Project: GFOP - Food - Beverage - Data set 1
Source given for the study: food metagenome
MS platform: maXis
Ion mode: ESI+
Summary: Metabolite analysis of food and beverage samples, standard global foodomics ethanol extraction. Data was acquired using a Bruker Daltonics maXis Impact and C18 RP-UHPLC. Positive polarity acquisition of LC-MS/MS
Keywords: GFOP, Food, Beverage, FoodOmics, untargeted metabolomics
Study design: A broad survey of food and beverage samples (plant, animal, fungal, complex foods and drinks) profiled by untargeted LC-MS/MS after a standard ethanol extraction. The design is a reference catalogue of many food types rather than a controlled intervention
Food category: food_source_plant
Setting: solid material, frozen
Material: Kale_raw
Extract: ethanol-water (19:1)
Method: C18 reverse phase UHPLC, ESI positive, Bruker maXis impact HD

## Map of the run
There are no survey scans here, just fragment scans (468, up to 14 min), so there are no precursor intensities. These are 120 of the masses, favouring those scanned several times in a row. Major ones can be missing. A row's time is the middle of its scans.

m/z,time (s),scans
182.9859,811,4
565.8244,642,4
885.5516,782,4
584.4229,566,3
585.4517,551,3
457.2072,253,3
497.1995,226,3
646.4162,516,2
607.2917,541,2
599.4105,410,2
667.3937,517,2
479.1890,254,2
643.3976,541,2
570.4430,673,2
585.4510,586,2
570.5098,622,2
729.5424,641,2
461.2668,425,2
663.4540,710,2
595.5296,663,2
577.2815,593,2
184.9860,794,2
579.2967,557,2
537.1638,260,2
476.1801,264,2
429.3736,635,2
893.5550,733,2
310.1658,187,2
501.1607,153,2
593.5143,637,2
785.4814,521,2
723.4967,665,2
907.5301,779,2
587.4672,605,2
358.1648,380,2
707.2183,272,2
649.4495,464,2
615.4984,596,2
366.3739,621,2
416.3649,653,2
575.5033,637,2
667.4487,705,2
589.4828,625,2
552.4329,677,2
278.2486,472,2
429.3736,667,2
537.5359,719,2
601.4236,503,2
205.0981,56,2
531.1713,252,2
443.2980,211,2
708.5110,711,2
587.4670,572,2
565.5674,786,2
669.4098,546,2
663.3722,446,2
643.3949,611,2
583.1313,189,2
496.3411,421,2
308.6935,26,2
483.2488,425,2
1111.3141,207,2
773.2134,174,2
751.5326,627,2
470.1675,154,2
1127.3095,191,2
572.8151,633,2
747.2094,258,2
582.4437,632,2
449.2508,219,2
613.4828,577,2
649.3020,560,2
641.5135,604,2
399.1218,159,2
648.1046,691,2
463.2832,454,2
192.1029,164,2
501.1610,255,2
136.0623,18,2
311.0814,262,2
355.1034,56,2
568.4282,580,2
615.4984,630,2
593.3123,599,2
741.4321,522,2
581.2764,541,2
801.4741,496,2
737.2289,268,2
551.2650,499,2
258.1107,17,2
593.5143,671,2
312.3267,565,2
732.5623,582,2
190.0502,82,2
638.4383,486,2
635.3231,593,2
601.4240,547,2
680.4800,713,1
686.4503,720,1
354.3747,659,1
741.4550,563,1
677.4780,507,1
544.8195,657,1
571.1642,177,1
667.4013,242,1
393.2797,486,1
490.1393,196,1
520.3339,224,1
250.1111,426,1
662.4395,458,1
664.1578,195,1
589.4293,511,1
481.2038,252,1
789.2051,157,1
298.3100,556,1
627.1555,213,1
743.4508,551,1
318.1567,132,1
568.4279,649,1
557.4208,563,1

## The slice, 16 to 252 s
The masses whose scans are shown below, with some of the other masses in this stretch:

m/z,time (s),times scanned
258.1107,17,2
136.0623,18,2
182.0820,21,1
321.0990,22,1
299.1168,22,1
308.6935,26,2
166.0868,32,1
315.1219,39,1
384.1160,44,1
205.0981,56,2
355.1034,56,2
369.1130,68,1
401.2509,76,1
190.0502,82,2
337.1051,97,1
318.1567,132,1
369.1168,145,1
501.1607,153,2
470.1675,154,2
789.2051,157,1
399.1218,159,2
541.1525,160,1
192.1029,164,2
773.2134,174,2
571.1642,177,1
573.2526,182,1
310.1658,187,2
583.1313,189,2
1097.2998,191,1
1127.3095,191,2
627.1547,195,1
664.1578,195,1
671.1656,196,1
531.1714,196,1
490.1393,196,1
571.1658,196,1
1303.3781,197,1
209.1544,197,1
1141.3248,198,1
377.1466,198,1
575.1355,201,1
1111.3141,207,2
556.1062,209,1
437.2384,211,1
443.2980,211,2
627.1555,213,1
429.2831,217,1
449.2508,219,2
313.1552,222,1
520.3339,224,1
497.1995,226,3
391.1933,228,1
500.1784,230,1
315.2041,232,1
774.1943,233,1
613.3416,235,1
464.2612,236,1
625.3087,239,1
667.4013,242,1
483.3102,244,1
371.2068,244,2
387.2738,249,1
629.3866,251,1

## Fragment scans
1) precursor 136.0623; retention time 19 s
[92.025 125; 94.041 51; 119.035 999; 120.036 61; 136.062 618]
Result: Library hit: Adenine; C5H5N5; [M+H]+; Nc1ncnc2[nH]cnc12. Belongs to Organoheterocyclic compounds / Imidazopyrimidines.
Fragment ions:
  136.062 = C5H6N5+ (precursor)
  119.035 = C5H3N4+ (loss of NH3)
  94.041 = C4H4N3+ (loss of CH2N2)
  92.025 = C4H2N3+ (loss of CH4N2)

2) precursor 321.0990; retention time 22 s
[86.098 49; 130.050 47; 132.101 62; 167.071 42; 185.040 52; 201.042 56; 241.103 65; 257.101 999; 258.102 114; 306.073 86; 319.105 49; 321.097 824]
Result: Likely formula C11H22O7S ([M+Na]+, ion C11H22NaO7S+). Another ion of the same compound would help confirm this.
Fragment ions:
  321.097 = C11H22NaO7S+ (precursor)
  257.101 = C10H18NaO6+ (loss of CH4OS)
  167.071 = C9H11O3+

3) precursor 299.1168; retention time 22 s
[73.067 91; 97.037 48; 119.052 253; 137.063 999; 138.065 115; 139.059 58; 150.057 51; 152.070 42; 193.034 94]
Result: Elutes with scan 2, and the two masses fit one molecule, C11H22O7S, as [M+Na]+ there and [M+H]+ here. So this ion is probably C11H23O7S+.
Fragment ions:
  193.034 = C6H9O7+
  137.063 = C5H13O2S+
  119.052 = C5H11OS+

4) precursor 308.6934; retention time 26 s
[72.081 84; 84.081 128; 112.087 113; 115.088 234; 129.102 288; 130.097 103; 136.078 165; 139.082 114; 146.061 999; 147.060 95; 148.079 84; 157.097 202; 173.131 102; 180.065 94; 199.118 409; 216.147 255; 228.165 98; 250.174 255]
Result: By mass alone: 84.081 C5H10N+, 72.081 C4H10N+.

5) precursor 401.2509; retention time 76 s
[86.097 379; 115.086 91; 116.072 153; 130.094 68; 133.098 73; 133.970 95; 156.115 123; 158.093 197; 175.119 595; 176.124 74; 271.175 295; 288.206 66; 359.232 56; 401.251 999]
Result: Likely formula C17H32N6O5 ([M+H]+, ion C17H33N6O5+). Class: Polypeptides.
Fragment ions:
  401.251 = C17H33N6O5+ (precursor)
  359.232 = C16H31N4O5+ (loss of CH2N2)
  175.119 = C6H15N4O2+
  158.093 = C6H12N3O2+
  133.098 = C5H13N2O2+
  86.097 = C5H12N+

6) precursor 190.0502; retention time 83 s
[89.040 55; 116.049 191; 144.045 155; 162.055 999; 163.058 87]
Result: Neutral formula C10H7NO3 ([M+H]+); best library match Kynurenic acid, SMILES O=C(O)c1cc(=O)c2ccccc2[nH]1. The isomer 1-oxo-1,2-dihydroisoquinoline-3-carboxylic acid (O=C(O)c1cc2ccccc2c(=O)[nH]1) fits about as well. Class: Organoheterocyclic compounds / Quinolines and derivatives.
Fragment ions:
  162.055 = C9H8NO2+ (loss of CO)
  144.045 = C9H6NO+ (loss of CH2O2)
  116.049 = C8H6N+ (loss of C2H2O3)
  89.040 = C7H5+

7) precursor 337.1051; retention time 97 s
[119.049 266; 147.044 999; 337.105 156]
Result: Likely Diethylene glycol dibenzoate, O=C(OCCOCCOC(=O)c1ccccc1)c1ccccc1 (C18H18O5, [M+Na]+). Another ion of the same compound would help confirm this.
Fragment ions:
  337.105 = C18H18NaO5+ (precursor)
  147.044 = C9H7O2+
  119.049 = C8H7O+

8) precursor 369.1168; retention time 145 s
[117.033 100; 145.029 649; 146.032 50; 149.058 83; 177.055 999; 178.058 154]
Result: 3-O-Feruloylquinic acid, COc1cc(C=CC(=O)OC2CC(O)(C(=O)O)CC(O)C2O)ccc1O or a close isomer (C17H20O9, [M+H]+). Class: Organooxygen compounds.
Fragment ions:
  177.055 = C10H9O3+
  145.029 = C9H5O2+
  117.033 = C8H5O+
Structure candidates for C17H20O9 [M+H]+, most likely first:
  3-O-Feruloylquinic acid, COc1cc(C=CC(=O)OC2CC(O)(C(=O)O)CC(O)C2O)ccc1O 0.34
  COc1ccc(C=CC(=O)OC2CC(O)(C(=O)O)CC(O)C2O)cc1O 0.08
  4-Feruloylquinic acid, COc1cc(C=CC(=O)OC2C(O)CC(O)(C(=O)O)CC2O)ccc1O 0.04
  none of these 0.54

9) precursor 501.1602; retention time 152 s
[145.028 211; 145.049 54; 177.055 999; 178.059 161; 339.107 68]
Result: Likely formula C22H30O14 ([M+H-H2O]+, ion C22H29O13+). Class: Cinnamic acids and derivatives.
Fragment ions:
  339.107 = C16H19O8+
  177.055 = C10H9O3+
  145.049 = C6H9O4+
  145.028 = C9H5O2+
Structure candidates for C22H30O14 [M+H-H2O]+, most likely first:
  Sibiricose A5, COc1cc(C=CC(=O)OC2C(O)C(CO)OC2(CO)OC2OC(CO)C(O)C(O)C2O)ccc1O 0.08
  Arillatose B, COc1cc(C=CC(=O)OCC2OC(OC3(CO)OC(CO)C(O)C3O)C(O)C(O)C2O)ccc1O 0.06
  none of these 0.86

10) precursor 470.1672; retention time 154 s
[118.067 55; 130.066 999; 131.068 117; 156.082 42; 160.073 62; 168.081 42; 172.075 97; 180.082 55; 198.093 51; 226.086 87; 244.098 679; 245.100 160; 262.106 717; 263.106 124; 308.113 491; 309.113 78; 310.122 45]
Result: The ion is C21H28NO11+.
Fragment ions:
  309.113 = C19H17O4+
  308.113 = C15H18NO6+
  244.098 = C14H14NO3+
  226.086 = C14H12NO2+
  198.093 = C13H12NO+
  168.081 = C12H10N+
  156.082 = C11H10N+
  130.066 = C9H8N+

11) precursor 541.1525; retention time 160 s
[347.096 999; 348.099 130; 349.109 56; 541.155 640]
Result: Likely formula C22H30O14 ([M+Na]+, ion C22H30NaO14+).
Fragment ions:
  541.155 = C22H30NaO14+ (precursor)
  349.109 = C21H17O5+
  347.096 = C12H20NaO10+

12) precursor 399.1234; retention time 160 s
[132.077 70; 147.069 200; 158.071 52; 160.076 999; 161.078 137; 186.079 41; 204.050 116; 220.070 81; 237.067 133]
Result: Likely formula C17H22N2O7S ([M+H]+, ion C17H23N2O7S+).
Fragment ions:
  237.067 = C14H9N2O2+
  204.050 = C7H10NO6+
  160.076 = C10H10NO+
  147.069 = C9H9NO+•
Structure candidates for C17H22N2O7S [M+H]+, most likely first:
  COc1cccc2[nH]cc(CC(=NO)SC3OC(CO)C(O)C(O)C3O)c12 0.49
  none of these 0.51

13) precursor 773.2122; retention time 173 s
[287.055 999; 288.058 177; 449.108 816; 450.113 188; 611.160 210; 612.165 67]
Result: The ion is C33H41O21+. Class: Flavonoids.
Fragment ions:
  611.160 = C27H31O16+
  449.108 = C21H21O11+
  287.055 = C15H11O6+

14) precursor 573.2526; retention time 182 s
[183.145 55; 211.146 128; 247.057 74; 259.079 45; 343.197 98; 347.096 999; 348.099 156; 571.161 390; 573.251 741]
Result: Ion formula probably C25H42NaO13+.
Fragment ions:
  573.251 = C25H42NaO13+ (precursor)
  347.096 = C12H20NaO10+
  343.197 = C14H31O9+
  259.079 = C9H16NaO7+
  247.057 = C11H12NaO5+

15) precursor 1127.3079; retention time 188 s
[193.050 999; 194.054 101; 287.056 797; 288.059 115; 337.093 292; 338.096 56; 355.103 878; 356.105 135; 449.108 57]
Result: The ion is C49H59O30+. Class: Flavonoids. This scan alone may not settle the call.
Fragment ions:
  449.108 = C21H21O11+
  355.103 = C16H19O9+
  337.093 = C16H17O8+
  287.056 = C15H11O6+
  193.050 = C10H9O4+

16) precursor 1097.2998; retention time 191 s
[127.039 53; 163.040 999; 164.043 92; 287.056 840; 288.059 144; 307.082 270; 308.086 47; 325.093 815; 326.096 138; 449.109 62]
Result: [M+H]+ of C48H56O29; a weak lead is O=C(C=Cc1ccc(O)c(O)c1)OC1C(OC2C(Oc3c(-c4ccc(O)cc4)oc4cc(OC5OC(CO)C(OC6OC(CO)C(O)C(O)C6O)C(O)C5O)cc(O)c4c3=O)OC(CO)C(O)C2O)OC(CO)C(O)C1O or something close to it. Class: Flavonoids.
Fragment ions:
  449.109 = C21H21O11+
  325.093 = C15H17O8+
  307.082 = C15H15O7+
  287.056 = C15H11O6+
  163.040 = C9H7O3+
  127.039 = C6H7O3+

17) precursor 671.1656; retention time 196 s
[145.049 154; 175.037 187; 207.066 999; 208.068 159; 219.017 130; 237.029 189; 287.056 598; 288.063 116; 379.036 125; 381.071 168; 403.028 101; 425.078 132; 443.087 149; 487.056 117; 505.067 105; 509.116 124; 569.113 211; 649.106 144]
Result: Losses from the precursor: C6H10O5 to 509.116.

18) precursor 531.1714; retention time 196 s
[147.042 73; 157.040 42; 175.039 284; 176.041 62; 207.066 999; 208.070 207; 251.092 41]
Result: The ion is C23H31O14+. Class: Cinnamic acids and derivatives.
Fragment ions:
  251.092 = C13H15O5+
  207.066 = C11H11O4+
  175.039 = C10H7O3+

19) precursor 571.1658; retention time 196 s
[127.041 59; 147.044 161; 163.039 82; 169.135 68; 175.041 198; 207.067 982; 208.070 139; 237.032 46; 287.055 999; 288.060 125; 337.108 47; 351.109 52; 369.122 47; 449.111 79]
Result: [M+Na]+ of C23H32O15; a weak lead is Sibiricose A6, COc1cc(C=CC(=O)OC2C(O)C(CO)OC2(CO)OC2OC(CO)C(O)C(O)C2O)cc(OC)c1O or something close to it. This scan alone may not settle the call.
Fragment ions:
  449.111 = C21H21O11+
  351.109 = C17H19O8+
  337.108 = C20H17O5+
  207.067 = C11H11O4+
  163.039 = C9H7O3+
  147.044 = C9H7O2+

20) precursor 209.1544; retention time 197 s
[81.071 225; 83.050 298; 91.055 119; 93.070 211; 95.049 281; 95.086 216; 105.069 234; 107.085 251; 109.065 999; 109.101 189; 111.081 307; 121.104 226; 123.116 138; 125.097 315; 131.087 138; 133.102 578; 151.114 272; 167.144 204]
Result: The ion is C13H21O2+.
Fragment ions:
  167.144 = C11H19O+ (loss of C2H2O)
  133.102 = C10H13+ (loss of C3H8O2)
  125.097 = C8H13O+ (loss of C5H8O)
  111.081 = C7H11O+ (loss of C6H10O)
  109.101 = C8H13+
  109.065 = C7H9O+
  107.085 = C8H11+
  95.086 = C7H11+
  95.049 = C6H7O+
  93.070 = C7H9+
  91.055 = C7H7+
  83.050 = C5H7O+
  81.071 = C6H9+

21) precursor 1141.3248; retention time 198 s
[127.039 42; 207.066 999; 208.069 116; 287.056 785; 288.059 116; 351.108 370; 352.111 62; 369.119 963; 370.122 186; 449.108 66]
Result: [M+H]+ of C50H60O30; a weak lead is COc1cc(C=CC(=O)OC2C(OC3C(Oc4c(-c5ccc(O)cc5)oc5cc(OC6OC(CO)C(OC7OC(CO)C(O)C(O)C7O)C(O)C6O)cc(O)c5c4=O)OC(CO)C(O)C3O)OC(CO)C(O)C2O)cc(OC)c1O or something close to it.
Fragment ions:
  449.108 = C21H21O11+
  369.119 = C17H21O9+
  351.108 = C17H19O8+
  287.056 = C15H11O6+
  207.066 = C11H11O4+
  127.039 = C6H7O3+

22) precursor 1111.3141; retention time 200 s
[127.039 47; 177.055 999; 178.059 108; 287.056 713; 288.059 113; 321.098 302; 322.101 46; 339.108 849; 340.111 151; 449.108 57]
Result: COc1cc(C=CC(=O)OC2C(OC3C(Oc4c(-c5ccc(O)cc5)oc5cc(OC6OC(CO)C(OC7OC(CO)C(O)C(O)C7O)C(O)C6O)cc(O)c5c4=O)OC(CO)C(O)C3O)OC(CO)C(O)C2O)ccc1O or a close isomer (C49H58O29, [M+H]+). Class: Flavonoids.
Fragment ions:
  449.108 = C21H21O11+
  339.108 = C16H19O8+
  321.098 = C16H17O7+
  287.056 = C15H11O6+
  177.055 = C10H9O3+
  127.039 = C6H7O3+

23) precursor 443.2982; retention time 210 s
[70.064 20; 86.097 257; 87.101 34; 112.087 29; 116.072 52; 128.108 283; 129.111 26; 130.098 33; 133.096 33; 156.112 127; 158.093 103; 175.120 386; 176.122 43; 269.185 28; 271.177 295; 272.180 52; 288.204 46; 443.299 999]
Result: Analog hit: IIR | CCC(C)C(N)C(=O)NC(C(=O)NC(CCCN=C(N)N)C(=O)O)C(C)CC | [M+H]+ | delta +42.0106 | +C2H2O. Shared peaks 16, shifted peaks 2. So [M+H]+ of C20H38N6O5. Treat the relationship as a lead only.
Fragment ions:
  443.299 = C20H39N6O5+ (precursor)
  288.204 = C12H26N5O3+
  271.177 = C12H23N4O3+
  175.120 = C6H15N4O2+
  158.093 = C6H12N3O2+
  130.098 = C5H12N3O+
  128.108 = C7H14NO+
  116.072 = C5H10NO2+
  112.087 = C5H10N3+
  86.097 = C5H12N+

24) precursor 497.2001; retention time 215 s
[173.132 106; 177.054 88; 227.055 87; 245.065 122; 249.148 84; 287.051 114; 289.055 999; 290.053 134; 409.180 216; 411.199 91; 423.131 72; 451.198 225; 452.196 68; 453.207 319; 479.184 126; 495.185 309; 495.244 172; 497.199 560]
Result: Ion formula probably C22H34NaO11+. This scan alone may not settle the call.

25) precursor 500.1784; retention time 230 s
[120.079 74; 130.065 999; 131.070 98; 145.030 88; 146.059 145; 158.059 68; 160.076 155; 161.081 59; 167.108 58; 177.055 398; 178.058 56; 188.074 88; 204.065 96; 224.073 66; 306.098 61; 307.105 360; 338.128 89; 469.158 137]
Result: Likely formula C22H29NO12 ([M+H]+, ion C22H30NO12+).
Fragment ions:
  469.158 = C21H27NO11+•
  307.105 = C15H17NO6+•
  306.098 = C15H16NO6+
  177.055 = C10H9O3+
  167.108 = C10H15O2+
  160.076 = C10H10NO+
  130.065 = C9H8N+

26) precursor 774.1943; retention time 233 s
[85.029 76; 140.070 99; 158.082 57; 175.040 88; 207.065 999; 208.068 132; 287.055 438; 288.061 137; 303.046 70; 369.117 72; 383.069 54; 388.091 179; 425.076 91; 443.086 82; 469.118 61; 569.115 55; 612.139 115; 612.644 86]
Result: Losses from the precursor: C6H10O5 to 612.139. By mass alone: 85.029 C4H5O2+.

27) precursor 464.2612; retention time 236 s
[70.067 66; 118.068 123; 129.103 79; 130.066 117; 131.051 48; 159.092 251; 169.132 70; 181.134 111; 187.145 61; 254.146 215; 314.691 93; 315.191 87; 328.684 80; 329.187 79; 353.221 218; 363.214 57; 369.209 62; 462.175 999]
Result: By mass alone: 159.092 C10H11N2+, 130.066 C9H8N+, 129.103 C6H13N2O+. Commonly read as 159.092 (tryptophan immonium), though other structures fit.

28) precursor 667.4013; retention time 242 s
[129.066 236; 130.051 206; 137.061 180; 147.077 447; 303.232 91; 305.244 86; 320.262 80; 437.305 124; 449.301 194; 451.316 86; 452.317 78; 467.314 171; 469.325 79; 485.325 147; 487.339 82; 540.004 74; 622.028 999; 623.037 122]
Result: By mass alone: 147.077 C5H11N2O3+, 130.051 C5H8NO3+, 129.066 C5H9N2O2+.

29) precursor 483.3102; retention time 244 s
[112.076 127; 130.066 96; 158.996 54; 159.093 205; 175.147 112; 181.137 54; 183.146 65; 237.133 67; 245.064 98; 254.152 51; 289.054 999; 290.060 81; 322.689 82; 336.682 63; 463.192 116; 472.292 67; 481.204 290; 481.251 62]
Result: By mass alone: 130.066 C9H8N+, 112.076 C6H10NO+.

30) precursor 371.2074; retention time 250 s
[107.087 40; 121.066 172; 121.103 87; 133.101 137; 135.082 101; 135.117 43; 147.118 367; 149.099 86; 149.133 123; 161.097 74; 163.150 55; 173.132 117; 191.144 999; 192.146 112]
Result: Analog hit: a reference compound | CC(=O)CCC1=C(C)C(OC2OC(CO)C(O)C(O)C2O)C(O)CC1(C)C | [M+H]+ | delta -18.0106 | -H2O. 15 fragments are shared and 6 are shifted. Ion formula C19H31O7+. Treat the relationship as a lead only.
Fragment ions:
  191.144 = C13H19O+
  173.132 = C13H17+
  149.133 = C11H17+
  147.118 = C11H15+
  135.117 = C10H15+
  135.082 = C9H11O+
  133.101 = C10H13+
  121.066 = C8H9O+
  107.087 = C8H11+

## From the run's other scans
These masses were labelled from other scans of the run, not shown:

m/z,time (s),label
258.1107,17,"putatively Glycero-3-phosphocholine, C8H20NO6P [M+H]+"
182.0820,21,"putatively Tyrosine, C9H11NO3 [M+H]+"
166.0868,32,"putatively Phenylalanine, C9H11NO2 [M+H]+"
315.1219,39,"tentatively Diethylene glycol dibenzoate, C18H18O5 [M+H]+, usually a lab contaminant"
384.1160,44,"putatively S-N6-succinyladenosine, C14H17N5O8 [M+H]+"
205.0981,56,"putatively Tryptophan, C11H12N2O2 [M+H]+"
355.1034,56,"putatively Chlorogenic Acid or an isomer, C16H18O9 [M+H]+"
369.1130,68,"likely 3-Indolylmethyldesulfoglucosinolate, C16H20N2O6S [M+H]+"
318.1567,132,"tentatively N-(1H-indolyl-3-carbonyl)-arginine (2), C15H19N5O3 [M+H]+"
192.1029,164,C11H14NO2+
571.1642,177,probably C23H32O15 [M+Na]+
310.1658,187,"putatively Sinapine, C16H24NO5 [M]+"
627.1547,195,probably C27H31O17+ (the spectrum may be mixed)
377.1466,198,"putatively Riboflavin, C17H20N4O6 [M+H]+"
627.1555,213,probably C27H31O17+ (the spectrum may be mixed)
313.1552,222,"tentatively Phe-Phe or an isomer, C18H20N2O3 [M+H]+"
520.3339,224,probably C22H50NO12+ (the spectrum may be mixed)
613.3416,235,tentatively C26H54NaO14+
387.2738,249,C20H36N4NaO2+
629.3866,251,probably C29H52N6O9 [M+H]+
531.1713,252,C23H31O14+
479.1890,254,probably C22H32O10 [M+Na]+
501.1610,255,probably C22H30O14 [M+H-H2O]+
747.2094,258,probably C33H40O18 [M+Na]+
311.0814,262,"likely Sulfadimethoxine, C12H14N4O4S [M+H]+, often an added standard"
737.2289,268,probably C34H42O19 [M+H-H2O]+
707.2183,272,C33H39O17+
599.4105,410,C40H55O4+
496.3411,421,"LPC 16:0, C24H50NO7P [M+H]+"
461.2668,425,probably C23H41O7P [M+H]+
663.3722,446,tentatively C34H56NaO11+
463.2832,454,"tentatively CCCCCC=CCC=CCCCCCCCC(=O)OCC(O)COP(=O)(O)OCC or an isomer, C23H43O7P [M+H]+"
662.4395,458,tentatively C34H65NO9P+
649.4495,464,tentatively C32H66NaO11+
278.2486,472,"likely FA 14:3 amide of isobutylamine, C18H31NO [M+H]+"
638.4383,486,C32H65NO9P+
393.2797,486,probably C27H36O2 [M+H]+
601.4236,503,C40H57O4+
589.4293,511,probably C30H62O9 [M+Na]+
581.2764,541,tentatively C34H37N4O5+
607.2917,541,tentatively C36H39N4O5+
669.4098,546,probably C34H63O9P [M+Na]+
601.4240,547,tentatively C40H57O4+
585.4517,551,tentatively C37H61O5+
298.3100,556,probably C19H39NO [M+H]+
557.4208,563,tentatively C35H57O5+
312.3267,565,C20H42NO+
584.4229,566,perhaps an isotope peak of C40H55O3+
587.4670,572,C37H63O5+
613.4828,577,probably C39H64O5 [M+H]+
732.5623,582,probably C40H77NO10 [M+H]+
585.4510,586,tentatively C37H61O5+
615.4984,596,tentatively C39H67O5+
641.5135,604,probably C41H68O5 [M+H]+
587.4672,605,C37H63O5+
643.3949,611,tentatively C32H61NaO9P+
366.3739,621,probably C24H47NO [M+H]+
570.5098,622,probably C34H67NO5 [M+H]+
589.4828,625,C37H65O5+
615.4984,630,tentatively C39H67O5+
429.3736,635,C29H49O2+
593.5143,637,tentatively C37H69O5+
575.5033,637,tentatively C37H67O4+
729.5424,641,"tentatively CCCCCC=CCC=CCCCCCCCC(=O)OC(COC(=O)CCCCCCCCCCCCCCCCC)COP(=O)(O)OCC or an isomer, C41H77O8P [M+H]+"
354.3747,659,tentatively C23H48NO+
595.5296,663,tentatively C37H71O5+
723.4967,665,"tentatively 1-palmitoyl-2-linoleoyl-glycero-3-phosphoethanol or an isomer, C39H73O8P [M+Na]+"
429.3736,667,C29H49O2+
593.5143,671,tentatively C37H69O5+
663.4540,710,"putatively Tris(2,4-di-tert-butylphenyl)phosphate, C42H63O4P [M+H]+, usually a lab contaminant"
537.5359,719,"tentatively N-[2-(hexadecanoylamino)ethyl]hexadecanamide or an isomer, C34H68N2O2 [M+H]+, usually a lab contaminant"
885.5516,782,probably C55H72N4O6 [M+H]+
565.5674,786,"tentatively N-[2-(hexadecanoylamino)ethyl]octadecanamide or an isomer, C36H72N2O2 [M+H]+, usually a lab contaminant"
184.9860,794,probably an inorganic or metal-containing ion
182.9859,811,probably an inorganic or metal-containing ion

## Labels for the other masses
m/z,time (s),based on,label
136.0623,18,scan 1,"putatively Adenine, C5H5N5 [M+H]+"
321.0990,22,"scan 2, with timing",probably [M+Na]+ of the molecule that gives 299.1168 (C11H22O7S)
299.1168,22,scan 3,probably C11H22O7S [M+H]+
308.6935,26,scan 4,unassigned
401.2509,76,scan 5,probably C17H32N6O5 [M+H]+
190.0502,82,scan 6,"putatively Kynurenic acid or an isomer, C10H7NO3 [M+H]+"
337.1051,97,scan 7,"likely Diethylene glycol dibenzoate, C18H18O5 [M+Na]+, usually a lab contaminant"
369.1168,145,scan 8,"3-O-Feruloylquinic acid or an isomer, C17H20O9 [M+H]+"
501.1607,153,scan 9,probably C22H30O14 [M+H-H2O]+
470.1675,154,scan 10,C21H28NO11+
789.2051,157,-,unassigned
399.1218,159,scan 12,probably C17H22N2O7S [M+H]+
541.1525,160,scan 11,probably C22H30O14 [M+Na]+
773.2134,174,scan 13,C33H41O21+
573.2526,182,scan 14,tentatively C25H42NaO13+
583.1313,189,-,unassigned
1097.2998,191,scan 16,"tentatively O=C(C=Cc1ccc(O)c(O)c1)OC1C(OC2C(Oc3c(-c4ccc(O)cc4)oc4cc(OC5OC(CO)C(OC6OC(CO)C(O)C(O)C6O)C(O)C5O)cc(O)c4c3=O)OC(CO)C(O)C2O)OC(CO)C(O)C1O or an isomer, C48H56O29 [M+H]+"
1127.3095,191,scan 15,probably C49H59O30+
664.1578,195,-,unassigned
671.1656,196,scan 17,unassigned
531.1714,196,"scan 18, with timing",probably [M+H-H2O]+ of the molecule that gives 571.1658 (tentatively Sibiricose A6 or an isomer)
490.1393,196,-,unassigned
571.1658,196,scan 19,"tentatively Sibiricose A6 or an isomer, C23H32O15 [M+Na]+"
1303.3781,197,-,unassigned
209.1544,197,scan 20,C13H21O2+
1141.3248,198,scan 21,"tentatively COc1cc(C=CC(=O)OC2C(OC3C(Oc4c(-c5ccc(O)cc5)oc5cc(OC6OC(CO)C(OC7OC(CO)C(O)C(O)C7O)C(O)C6O)cc(O)c5c4=O)OC(CO)C(O)C3O)OC(CO)C(O)C2O)cc(OC)c1O or an isomer, C50H60O30 [M+H]+"
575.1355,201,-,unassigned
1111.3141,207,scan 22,"COc1cc(C=CC(=O)OC2C(OC3C(Oc4c(-c5ccc(O)cc5)oc5cc(OC6OC(CO)C(OC7OC(CO)C(O)C(O)C7O)C(O)C6O)cc(O)c5c4=O)OC(CO)C(O)C3O)OC(CO)C(O)C2O)ccc1O or an isomer, C49H58O29 [M+H]+"
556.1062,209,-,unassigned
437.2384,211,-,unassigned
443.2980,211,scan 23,probably C20H38N6O5 [M+H]+
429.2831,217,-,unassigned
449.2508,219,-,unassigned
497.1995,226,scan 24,tentatively C22H34NaO11+
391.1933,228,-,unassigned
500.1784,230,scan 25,probably C22H29NO12 [M+H]+
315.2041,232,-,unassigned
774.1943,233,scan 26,unassigned
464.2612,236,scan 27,unassigned
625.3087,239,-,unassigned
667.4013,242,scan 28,unassigned
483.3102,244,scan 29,unassigned
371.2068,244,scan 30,C19H31O7+
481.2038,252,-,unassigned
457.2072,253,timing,probably [M+H]+ of the molecule that gives 479.1890 (C22H32O10)
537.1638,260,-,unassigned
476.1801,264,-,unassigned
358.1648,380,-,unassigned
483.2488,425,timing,probably [M+Na]+ of the molecule that gives 461.2668 (C23H41O7P)
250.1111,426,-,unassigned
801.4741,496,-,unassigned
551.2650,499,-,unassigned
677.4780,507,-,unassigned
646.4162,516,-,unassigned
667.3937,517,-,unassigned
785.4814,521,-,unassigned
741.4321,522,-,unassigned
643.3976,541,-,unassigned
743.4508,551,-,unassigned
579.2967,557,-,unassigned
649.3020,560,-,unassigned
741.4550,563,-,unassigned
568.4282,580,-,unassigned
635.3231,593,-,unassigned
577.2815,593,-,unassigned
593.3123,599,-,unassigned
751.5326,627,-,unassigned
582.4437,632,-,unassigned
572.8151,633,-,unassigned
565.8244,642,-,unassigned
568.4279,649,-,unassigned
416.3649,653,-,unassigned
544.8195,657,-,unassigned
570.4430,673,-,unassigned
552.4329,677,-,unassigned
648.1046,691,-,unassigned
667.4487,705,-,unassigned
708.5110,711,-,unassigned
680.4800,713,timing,"probably [M+NH4]+ of the molecule that gives 663.4540 (putatively Tris(2,4-di-tert-butylphenyl)phosphate), usually a lab contaminant"
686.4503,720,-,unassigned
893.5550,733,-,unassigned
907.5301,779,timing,probably [M+Na]+ of the molecule that gives 885.5516 (C55H72N4O6)

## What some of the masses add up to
- At 22 s, 2 masses probably come from one molecule, C11H22O7S: 299.1168 [M+H]+ and 321.0990 [M+Na]+.
- At 196 s, 2 masses probably come from one molecule, tentatively Sibiricose A6 or an isomer (C23H32O15): 571.1658 [M+Na]+ and 531.1714 [M+H-H2O]+.
- At 254 s, 2 masses probably come from one molecule, C22H32O10: 479.1890 [M+Na]+ and 457.2072 [M+H]+.
- At 425 s, 2 masses probably come from one molecule, C23H41O7P: 461.2668 [M+H]+ and 483.2488 [M+Na]+.
- At 710 s, 2 masses probably come from one molecule, putatively Tris(2,4-di-tert-butylphenyl)phosphate (C42H63O4P), usually a lab contaminant: 663.4540 [M+H]+ and 680.4800 [M+NH4]+.
- At 782 s, 2 masses probably come from one molecule, C55H72N4O6: 885.5516 [M+H]+ and 907.5301 [M+Na]+.